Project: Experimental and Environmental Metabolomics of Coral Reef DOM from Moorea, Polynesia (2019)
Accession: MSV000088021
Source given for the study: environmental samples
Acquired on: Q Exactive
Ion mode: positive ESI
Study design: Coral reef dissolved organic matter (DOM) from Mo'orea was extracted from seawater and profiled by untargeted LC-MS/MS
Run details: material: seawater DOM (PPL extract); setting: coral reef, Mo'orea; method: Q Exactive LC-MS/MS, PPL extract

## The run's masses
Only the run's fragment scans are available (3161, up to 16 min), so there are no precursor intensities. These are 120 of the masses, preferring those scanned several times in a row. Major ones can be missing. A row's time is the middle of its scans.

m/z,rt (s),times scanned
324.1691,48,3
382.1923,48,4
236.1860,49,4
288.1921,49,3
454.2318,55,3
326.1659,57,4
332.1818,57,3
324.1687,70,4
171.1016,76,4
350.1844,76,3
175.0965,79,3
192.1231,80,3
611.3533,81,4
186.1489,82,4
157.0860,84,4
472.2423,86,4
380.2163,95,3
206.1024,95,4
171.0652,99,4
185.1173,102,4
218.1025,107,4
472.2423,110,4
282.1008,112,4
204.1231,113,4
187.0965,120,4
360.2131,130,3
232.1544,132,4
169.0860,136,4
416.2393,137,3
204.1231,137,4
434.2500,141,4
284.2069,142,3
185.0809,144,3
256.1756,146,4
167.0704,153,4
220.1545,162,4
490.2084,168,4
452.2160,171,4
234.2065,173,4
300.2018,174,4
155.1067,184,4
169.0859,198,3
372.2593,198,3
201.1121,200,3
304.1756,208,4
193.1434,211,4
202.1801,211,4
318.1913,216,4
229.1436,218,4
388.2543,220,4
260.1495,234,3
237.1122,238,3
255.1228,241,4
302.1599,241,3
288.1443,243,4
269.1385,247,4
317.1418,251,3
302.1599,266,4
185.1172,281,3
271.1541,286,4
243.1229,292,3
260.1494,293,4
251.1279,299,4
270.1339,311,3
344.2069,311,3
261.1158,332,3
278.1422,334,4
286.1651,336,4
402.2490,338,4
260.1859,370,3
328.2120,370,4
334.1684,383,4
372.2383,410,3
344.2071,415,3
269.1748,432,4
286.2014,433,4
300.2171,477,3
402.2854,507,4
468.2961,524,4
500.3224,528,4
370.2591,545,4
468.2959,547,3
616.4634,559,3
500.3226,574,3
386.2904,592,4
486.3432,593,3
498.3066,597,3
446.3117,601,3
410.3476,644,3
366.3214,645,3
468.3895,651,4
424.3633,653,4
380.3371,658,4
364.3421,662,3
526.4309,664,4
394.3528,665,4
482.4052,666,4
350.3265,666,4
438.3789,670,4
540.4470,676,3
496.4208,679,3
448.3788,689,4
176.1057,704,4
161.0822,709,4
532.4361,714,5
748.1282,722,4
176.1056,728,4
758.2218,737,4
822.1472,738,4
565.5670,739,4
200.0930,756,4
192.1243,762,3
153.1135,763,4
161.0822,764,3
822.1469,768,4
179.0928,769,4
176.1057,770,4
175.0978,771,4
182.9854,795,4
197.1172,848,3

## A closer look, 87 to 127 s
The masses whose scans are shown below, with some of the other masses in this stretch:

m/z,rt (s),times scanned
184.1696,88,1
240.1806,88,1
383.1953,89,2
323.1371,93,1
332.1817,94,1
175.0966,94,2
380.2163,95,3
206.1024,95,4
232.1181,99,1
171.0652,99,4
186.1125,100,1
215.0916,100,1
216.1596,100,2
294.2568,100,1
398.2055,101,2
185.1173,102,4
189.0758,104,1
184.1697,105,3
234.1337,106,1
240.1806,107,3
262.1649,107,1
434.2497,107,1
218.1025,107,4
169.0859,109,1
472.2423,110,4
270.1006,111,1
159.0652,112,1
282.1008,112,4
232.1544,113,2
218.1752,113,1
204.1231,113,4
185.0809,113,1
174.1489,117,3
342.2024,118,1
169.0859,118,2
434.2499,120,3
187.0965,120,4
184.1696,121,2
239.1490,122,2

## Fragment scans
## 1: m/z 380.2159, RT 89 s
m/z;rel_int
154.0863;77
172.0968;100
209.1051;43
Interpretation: Small ions: 172.0968 C8H14NO3+, 154.0863 C8H12NO2+. Ranked ion formulas (unconfirmed): C17H31N3NaO5+ 0.08. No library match.

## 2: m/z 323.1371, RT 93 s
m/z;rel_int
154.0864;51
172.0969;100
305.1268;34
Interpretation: Precursor loses H2O to 305.1268. Small ions: 172.0969 C8H14NO3+, 154.0864 C8H12NO2+. Ranked ion formulas (unconfirmed): C13H24ClN2O5+ 0.15. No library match.

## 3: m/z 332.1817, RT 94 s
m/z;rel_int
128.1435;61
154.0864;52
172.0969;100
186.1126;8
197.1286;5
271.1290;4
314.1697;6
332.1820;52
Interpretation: C14H26N3O6+; most likely C14H25N3O6 as [M+H]+. No structure assigned. Estimated probability 0.83.
Annotated peaks:
- 332.1820 = C14H26N3O6+ (precursor)
- 271.1290 = C12H19N2O5+ (C2H7NO lost)
- 197.1286 = C10H17N2O2+
- 186.1126 = C9H16NO3+
- 172.0969 = C8H14NO3+
- 154.0864 = C8H12NO2+
- 128.1435 = C8H18N+

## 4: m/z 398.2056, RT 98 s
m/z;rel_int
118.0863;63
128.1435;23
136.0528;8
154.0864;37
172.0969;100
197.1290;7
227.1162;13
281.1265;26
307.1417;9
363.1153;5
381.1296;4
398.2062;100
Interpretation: Small ions: 172.0969 C8H14NO3+, 154.0864 C8H12NO2+, 128.1435 C8H18N+, 118.0863 C5H12NO2+. Formula: undetermined. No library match.

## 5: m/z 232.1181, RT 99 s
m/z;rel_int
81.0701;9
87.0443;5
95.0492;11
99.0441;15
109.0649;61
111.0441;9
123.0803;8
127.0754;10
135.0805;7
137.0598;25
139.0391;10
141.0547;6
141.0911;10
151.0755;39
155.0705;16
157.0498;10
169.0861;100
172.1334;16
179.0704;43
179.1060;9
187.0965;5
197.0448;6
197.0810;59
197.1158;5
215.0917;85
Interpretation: Ion formula C10H18NO5+; adduct and structure open. Estimated probability 1.00.
Annotated peaks:
- 215.0917 = C10H15O5+ (NH3 lost)
- 197.0810 = C10H13O4+ (H2O + NH3 lost)
- 187.0965 = C9H15O4+ (CH3NO lost)
- 179.0704 = C10H11O3+ (2 H2O + NH3 lost)
- 169.0861 = C9H13O3+ (CH5NO2 lost)
- 157.0498 = C7H9O4+ (C3H9NO lost)
- 155.0705 = C8H11O3+ (C2H7NO2 lost)
- 151.0755 = C9H11O2+
- 141.0911 = C8H13O2+ (C2H5NO3 lost)
- 141.0547 = C7H9O3+ (C3H9NO2 lost)
- 139.0391 = C7H7O3+
- 137.0598 = C8H9O2+
- 127.0754 = C7H11O2+
- 111.0441 = C6H7O2+
- 109.0649 = C7H9O+
- 99.0441 = C5H7O2+
- 95.0492 = C6H7O+
- 87.0443 = C4H7O2+
- 81.0701 = C6H9+

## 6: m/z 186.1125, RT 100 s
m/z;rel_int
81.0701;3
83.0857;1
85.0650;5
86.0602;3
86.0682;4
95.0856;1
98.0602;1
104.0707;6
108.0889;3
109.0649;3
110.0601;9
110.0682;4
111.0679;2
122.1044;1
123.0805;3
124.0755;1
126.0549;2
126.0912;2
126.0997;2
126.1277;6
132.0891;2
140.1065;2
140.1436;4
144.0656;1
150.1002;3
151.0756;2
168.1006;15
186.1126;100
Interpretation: Ion formula C9H16NO3+; adduct and structure open. Estimated probability 1.00.
Annotated peaks:
- 186.1126 = C9H16NO3+ (precursor)
- 151.0756 = C9H11O2+ (H2O + NH3 lost)
- 144.0656 = C6H10NO3+ (C3H6 lost)
- 140.1065 = C8H14NO+ (CH2O2 lost)
- 126.0912 = C7H12NO+ (C2H4O2 lost)
- 126.0549 = C6H8NO2+ (C3H8O lost)
- 124.0755 = C7H10NO+ (C2H6O2 lost)
- 110.0601 = C6H8NO+ (C3H8O2 lost)
- 109.0649 = C7H9O+ (C2H7NO2 lost)
- 104.0707 = C4H10NO2+ (C5H6O lost)
- 98.0602 = C5H8NO+ (C4H8O2 lost)
- 95.0856 = C7H11+ (C2H5NO3 lost)
- 86.0602 = C4H8NO+
- 85.0650 = C5H9O+
- 83.0857 = C6H11+
- 81.0701 = C6H9+

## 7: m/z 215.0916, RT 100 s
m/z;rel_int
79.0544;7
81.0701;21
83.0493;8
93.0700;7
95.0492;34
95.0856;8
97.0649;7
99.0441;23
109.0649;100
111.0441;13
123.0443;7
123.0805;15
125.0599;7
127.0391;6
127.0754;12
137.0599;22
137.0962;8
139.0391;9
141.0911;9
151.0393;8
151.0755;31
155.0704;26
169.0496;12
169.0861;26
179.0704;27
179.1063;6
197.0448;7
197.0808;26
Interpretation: Ion formula C10H15O5+; adduct and structure open. Estimated probability 1.00.
Annotated peaks:
- 197.0808 = C10H13O4+ (H2O lost)
- 179.0704 = C10H11O3+ (2 H2O lost)
- 169.0861 = C9H13O3+ (CH2O2 lost)
- 169.0496 = C8H9O4+ (C2H6O lost)
- 155.0704 = C8H11O3+ (C2H4O2 lost)
- 151.0755 = C9H11O2+ (CH2O2 + H2O lost)
- 151.0393 = C8H7O3+
- 141.0911 = C8H13O2+ (C2H2O3 lost)
- 139.0391 = C7H7O3+ (C3H8O2 lost)
- 137.0962 = C9H13O+ (CH2O4 lost)
- 137.0599 = C8H9O2+ (C2H6O3 lost)
- 127.0754 = C7H11O2+ (C3H4O3 lost)
- 127.0391 = C6H7O3+ (C4H8O2 lost)
- 125.0599 = C7H9O2+ (C3H6O3 lost)
- 123.0443 = C7H7O2+ (C3H8O3 lost)
- 111.0441 = C6H7O2+
- 109.0649 = C7H9O+
- 99.0441 = C5H7O2+
- 97.0649 = C6H9O+
- 95.0856 = C7H11+
- 95.0492 = C6H7O+
- 93.0700 = C7H9+
- 83.0493 = C5H7O+
- 81.0701 = C6H9+
- 79.0544 = C6H7+

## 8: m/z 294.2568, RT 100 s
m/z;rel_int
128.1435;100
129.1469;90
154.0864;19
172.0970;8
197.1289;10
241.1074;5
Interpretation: Formula: undetermined. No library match.

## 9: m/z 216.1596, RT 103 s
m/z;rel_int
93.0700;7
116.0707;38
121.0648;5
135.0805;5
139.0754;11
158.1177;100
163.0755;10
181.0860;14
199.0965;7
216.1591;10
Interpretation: C11H22NO3+; most likely C11H21NO3 as [M+H]+. No structure assigned. Estimated probability 0.90.
Chance of each structure for C11H21NO3 [M+H]+:
- CC(=O)CC(C)NC(CC(C)C)C(=O)O: 18%
- CCC(C)C(NC(C)CC(C)=O)C(=O)O: 4%
- none of these: 78%
Annotated peaks:
- 216.1591 = C11H22NO3+ (precursor)
- 158.1177 = C8H16NO2+ (C3H6O lost)
- 139.0754 = C8H11O2+
- 121.0648 = C8H9O+
- 116.0707 = C5H10NO2+
- 93.0700 = C7H9+

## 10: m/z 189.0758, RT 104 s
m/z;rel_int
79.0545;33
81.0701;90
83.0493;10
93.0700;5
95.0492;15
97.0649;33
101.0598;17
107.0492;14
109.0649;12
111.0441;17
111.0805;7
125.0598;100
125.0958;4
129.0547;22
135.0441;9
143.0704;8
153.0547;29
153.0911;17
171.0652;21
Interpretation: C8H13O5+; most likely C8H12O5 as [M+H]+. No structure assigned. Estimated probability 0.72.
Annotated peaks:
- 171.0652 = C8H11O4+ (H2O lost)
- 153.0547 = C8H9O3+ (2 H2O lost)
- 143.0704 = C7H11O3+ (CH2O2 lost)
- 135.0441 = C8H7O2+ (3 H2O lost)
- 129.0547 = C6H9O3+ (C2H4O2 lost)
- 125.0598 = C7H9O2+ (CH2O2 + H2O lost)
- 111.0805 = C7H11O+ (CH2O4 lost)
- 111.0441 = C6H7O2+ (C2H6O3 lost)
- 109.0649 = C7H9O+ (CH4O4 lost)
- 107.0492 = C7H7O+
- 101.0598 = C5H9O2+ (C3H4O3 lost)
- 97.0649 = C6H9O+ (C2H4O4 lost)
- 95.0492 = C6H7O+ (C2H6O4 lost)
- 93.0700 = C7H9+ (CH4O5 lost)
- 83.0493 = C5H7O+
- 81.0701 = C6H9+
- 79.0545 = C6H7+

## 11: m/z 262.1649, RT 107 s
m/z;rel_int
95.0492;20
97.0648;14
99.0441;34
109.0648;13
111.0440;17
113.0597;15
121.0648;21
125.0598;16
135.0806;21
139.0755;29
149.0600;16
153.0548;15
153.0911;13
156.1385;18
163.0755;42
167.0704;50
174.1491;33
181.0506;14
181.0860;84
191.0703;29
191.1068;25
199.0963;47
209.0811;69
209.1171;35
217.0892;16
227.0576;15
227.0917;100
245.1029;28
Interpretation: Ion formula C12H24NO5+; adduct and structure open. A better scan would help confirm this. Estimated probability 0.91.
Annotated peaks:
- 209.1171 = C12H17O3+ (2 H2O + NH3 lost)
- 199.0963 = C10H15O4+
- 191.1068 = C12H15O2+
- 181.0860 = C10H13O3+
- 174.1491 = C9H20NO2+ (C3H4O3 lost)
- 167.0704 = C9H11O3+
- 163.0755 = C10H11O2+
- 156.1385 = C9H18NO+
- 153.0911 = C9H13O2+
- 149.0600 = C9H9O2+
- 139.0755 = C8H11O2+
- 125.0598 = C7H9O2+
- 121.0648 = C8H9O+
- 113.0597 = C6H9O2+
- 111.0440 = C6H7O2+
- 109.0648 = C7H9O+
- 99.0441 = C5H7O2+
- 97.0648 = C6H9O+
- 95.0492 = C6H7O+

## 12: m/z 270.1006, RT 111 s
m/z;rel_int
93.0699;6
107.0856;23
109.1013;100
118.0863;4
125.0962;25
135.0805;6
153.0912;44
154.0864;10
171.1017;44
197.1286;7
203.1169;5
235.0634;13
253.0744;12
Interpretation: Precursor loses NH3 to 253.0744, H2O + NH3 to 235.0634. Small ions: 154.0864 C8H12NO2+, 153.0912 C9H13O2+, 125.0962 C8H13O+, 109.1013 C8H13+, 107.0856 C8H11+, 93.0699 C7H9+. Ranked ion formulas (unconfirmed): C9H20NO6S+ 0.48. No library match.

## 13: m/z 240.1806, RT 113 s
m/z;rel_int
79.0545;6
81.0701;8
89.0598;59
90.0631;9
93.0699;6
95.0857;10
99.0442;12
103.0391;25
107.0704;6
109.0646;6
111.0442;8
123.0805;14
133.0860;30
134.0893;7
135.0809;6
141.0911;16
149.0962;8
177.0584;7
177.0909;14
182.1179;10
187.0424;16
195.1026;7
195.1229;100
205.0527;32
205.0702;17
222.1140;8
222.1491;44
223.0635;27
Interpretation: C10H26NO5+; most likely C10H22O5 as [M+NH4]+. No structure assigned. Estimated probability 0.88.
Annotated peaks:
- 195.1229 = C8H19O5+ (C2H7N lost)
- 141.0911 = C8H13O2+
- 111.0442 = C6H7O2+
- 109.0646 = C7H9O+
- 107.0704 = C4H11O3+
- 103.0391 = C4H7O3+
- 99.0442 = C5H7O2+
- 95.0857 = C7H11+
- 93.0699 = C7H9+
- 89.0598 = C4H9O2+
- 81.0701 = C6H9+
- 79.0545 = C6H7+

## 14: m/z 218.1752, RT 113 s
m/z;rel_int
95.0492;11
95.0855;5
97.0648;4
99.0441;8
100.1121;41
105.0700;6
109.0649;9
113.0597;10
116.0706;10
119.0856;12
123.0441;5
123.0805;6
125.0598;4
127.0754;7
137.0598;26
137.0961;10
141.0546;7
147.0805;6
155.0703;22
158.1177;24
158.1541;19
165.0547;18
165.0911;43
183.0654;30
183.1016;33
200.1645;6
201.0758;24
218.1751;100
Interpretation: C11H24NO3+; most likely C11H23NO3 as [M+H]+. No structure assigned.

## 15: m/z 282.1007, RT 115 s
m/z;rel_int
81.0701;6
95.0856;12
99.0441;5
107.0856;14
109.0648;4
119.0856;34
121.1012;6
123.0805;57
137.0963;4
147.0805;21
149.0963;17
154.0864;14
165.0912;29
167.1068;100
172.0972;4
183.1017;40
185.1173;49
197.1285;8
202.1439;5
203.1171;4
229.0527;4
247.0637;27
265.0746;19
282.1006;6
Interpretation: C10H20NO6S+; most likely C10H16O6S as [M+NH4]+. No structure assigned. Estimated probability 0.85.
Annotated peaks:
- 282.1006 = C10H20NO6S+ (precursor)
- 265.0746 = C10H17O6S+ (NH3 lost)
- 247.0637 = C10H15O5S+ (H2O + NH3 lost)
- 229.0527 = C10H13O4S+ (2 H2O + NH3 lost)
- 202.1439 = C10H20NO3+ (SO3 lost)
- 185.1173 = C10H17O3+ (H3NO3S lost)
- 183.1017 = C10H15O3+
- 172.0972 = C8H14NO3+
- 154.0864 = C8H12NO2+
- 147.0805 = C10H11O+
- 137.0963 = C9H13O+
- 119.0856 = C9H11+
- 109.0648 = C7H9O+
- 107.0856 = C8H11+
- 99.0441 = C5H7O2+
- 95.0856 = C7H11+
- 81.0701 = C6H9+

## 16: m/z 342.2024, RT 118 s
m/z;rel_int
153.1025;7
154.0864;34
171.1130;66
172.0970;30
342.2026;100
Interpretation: Best ion formula, uncertain: C16H28N3O5+. Estimated probability 0.54.
Annotated peaks:
- 342.2026 = C16H28N3O5+ (precursor)
- 172.0970 = C8H14NO3+
- 171.1130 = C8H15N2O2+
- 154.0864 = C8H12NO2+
- 153.1025 = C8H13N2O+

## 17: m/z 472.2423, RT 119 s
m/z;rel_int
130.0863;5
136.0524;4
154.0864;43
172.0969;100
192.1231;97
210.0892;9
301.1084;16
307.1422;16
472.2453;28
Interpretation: Small ions: 172.0969 C8H14NO3+, 154.0864 C8H12NO2+. Formula: undetermined. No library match.

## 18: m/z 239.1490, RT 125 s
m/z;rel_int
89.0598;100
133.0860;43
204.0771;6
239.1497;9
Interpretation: Likely pentaethylene glycol, OCCOCCOCCOCCOCCO (C10H22O6, [M+H]+). Estimated probability 0.90. Likely class: Organooxygen compounds.
Chance of each structure for C10H22O6 [M+H]+:
- pentaethylene glycol, OCCOCCOCCOCCOCCO: 90%
- none of these: 10%
Annotated peaks:
- 239.1497 = C10H23O6+ (precursor)
- 89.0598 = C4H9O2+

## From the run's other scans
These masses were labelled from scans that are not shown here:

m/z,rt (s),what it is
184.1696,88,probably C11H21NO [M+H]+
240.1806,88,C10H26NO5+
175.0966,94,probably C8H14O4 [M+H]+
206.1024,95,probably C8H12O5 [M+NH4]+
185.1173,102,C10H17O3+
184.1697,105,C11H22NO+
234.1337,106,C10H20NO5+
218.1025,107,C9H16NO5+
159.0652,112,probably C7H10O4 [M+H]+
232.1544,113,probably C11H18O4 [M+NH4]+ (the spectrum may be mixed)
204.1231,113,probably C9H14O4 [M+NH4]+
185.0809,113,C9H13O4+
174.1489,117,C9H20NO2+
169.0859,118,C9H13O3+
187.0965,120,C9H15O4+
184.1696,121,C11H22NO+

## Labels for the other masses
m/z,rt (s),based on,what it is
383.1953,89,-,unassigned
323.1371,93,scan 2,unassigned
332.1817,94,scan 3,probably C14H25N3O6 [M+H]+
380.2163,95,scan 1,unassigned
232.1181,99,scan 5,C10H18NO5+
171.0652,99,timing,probably [M+H-H2O]+ of the molecule that gives 189.0758 (C8H12O5)
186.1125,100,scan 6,C9H16NO3+
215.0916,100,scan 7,C10H15O5+
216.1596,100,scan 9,probably C11H21NO3 [M+H]+
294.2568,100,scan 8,unassigned
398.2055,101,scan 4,unassigned
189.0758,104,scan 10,probably C8H12O5 [M+H]+
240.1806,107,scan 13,probably C10H22O5 [M+NH4]+
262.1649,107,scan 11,probably C12H24NO5+
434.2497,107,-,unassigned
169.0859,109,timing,probably [M+H-H2O]+ of the molecule that gives 204.1231 (C9H14O4)
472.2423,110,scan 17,unassigned
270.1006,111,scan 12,unassigned
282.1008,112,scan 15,probably C10H16O6S [M+NH4]+
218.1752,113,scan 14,probably C11H23NO3 [M+H]+
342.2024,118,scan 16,tentatively C16H28N3O5+
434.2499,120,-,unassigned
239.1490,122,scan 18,"likely pentaethylene glycol, C10H22O6 [M+H]+, usually a lab contaminant"

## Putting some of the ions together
- At 104 s, 2 masses probably come from one molecule, C8H12O5: 189.0758 [M+H]+ and 171.0652 [M+H-H2O]+.
- At 113 s, 2 masses probably come from one molecule, C9H14O4: 204.1231 [M+NH4]+ and 169.0859 [M+H-H2O]+.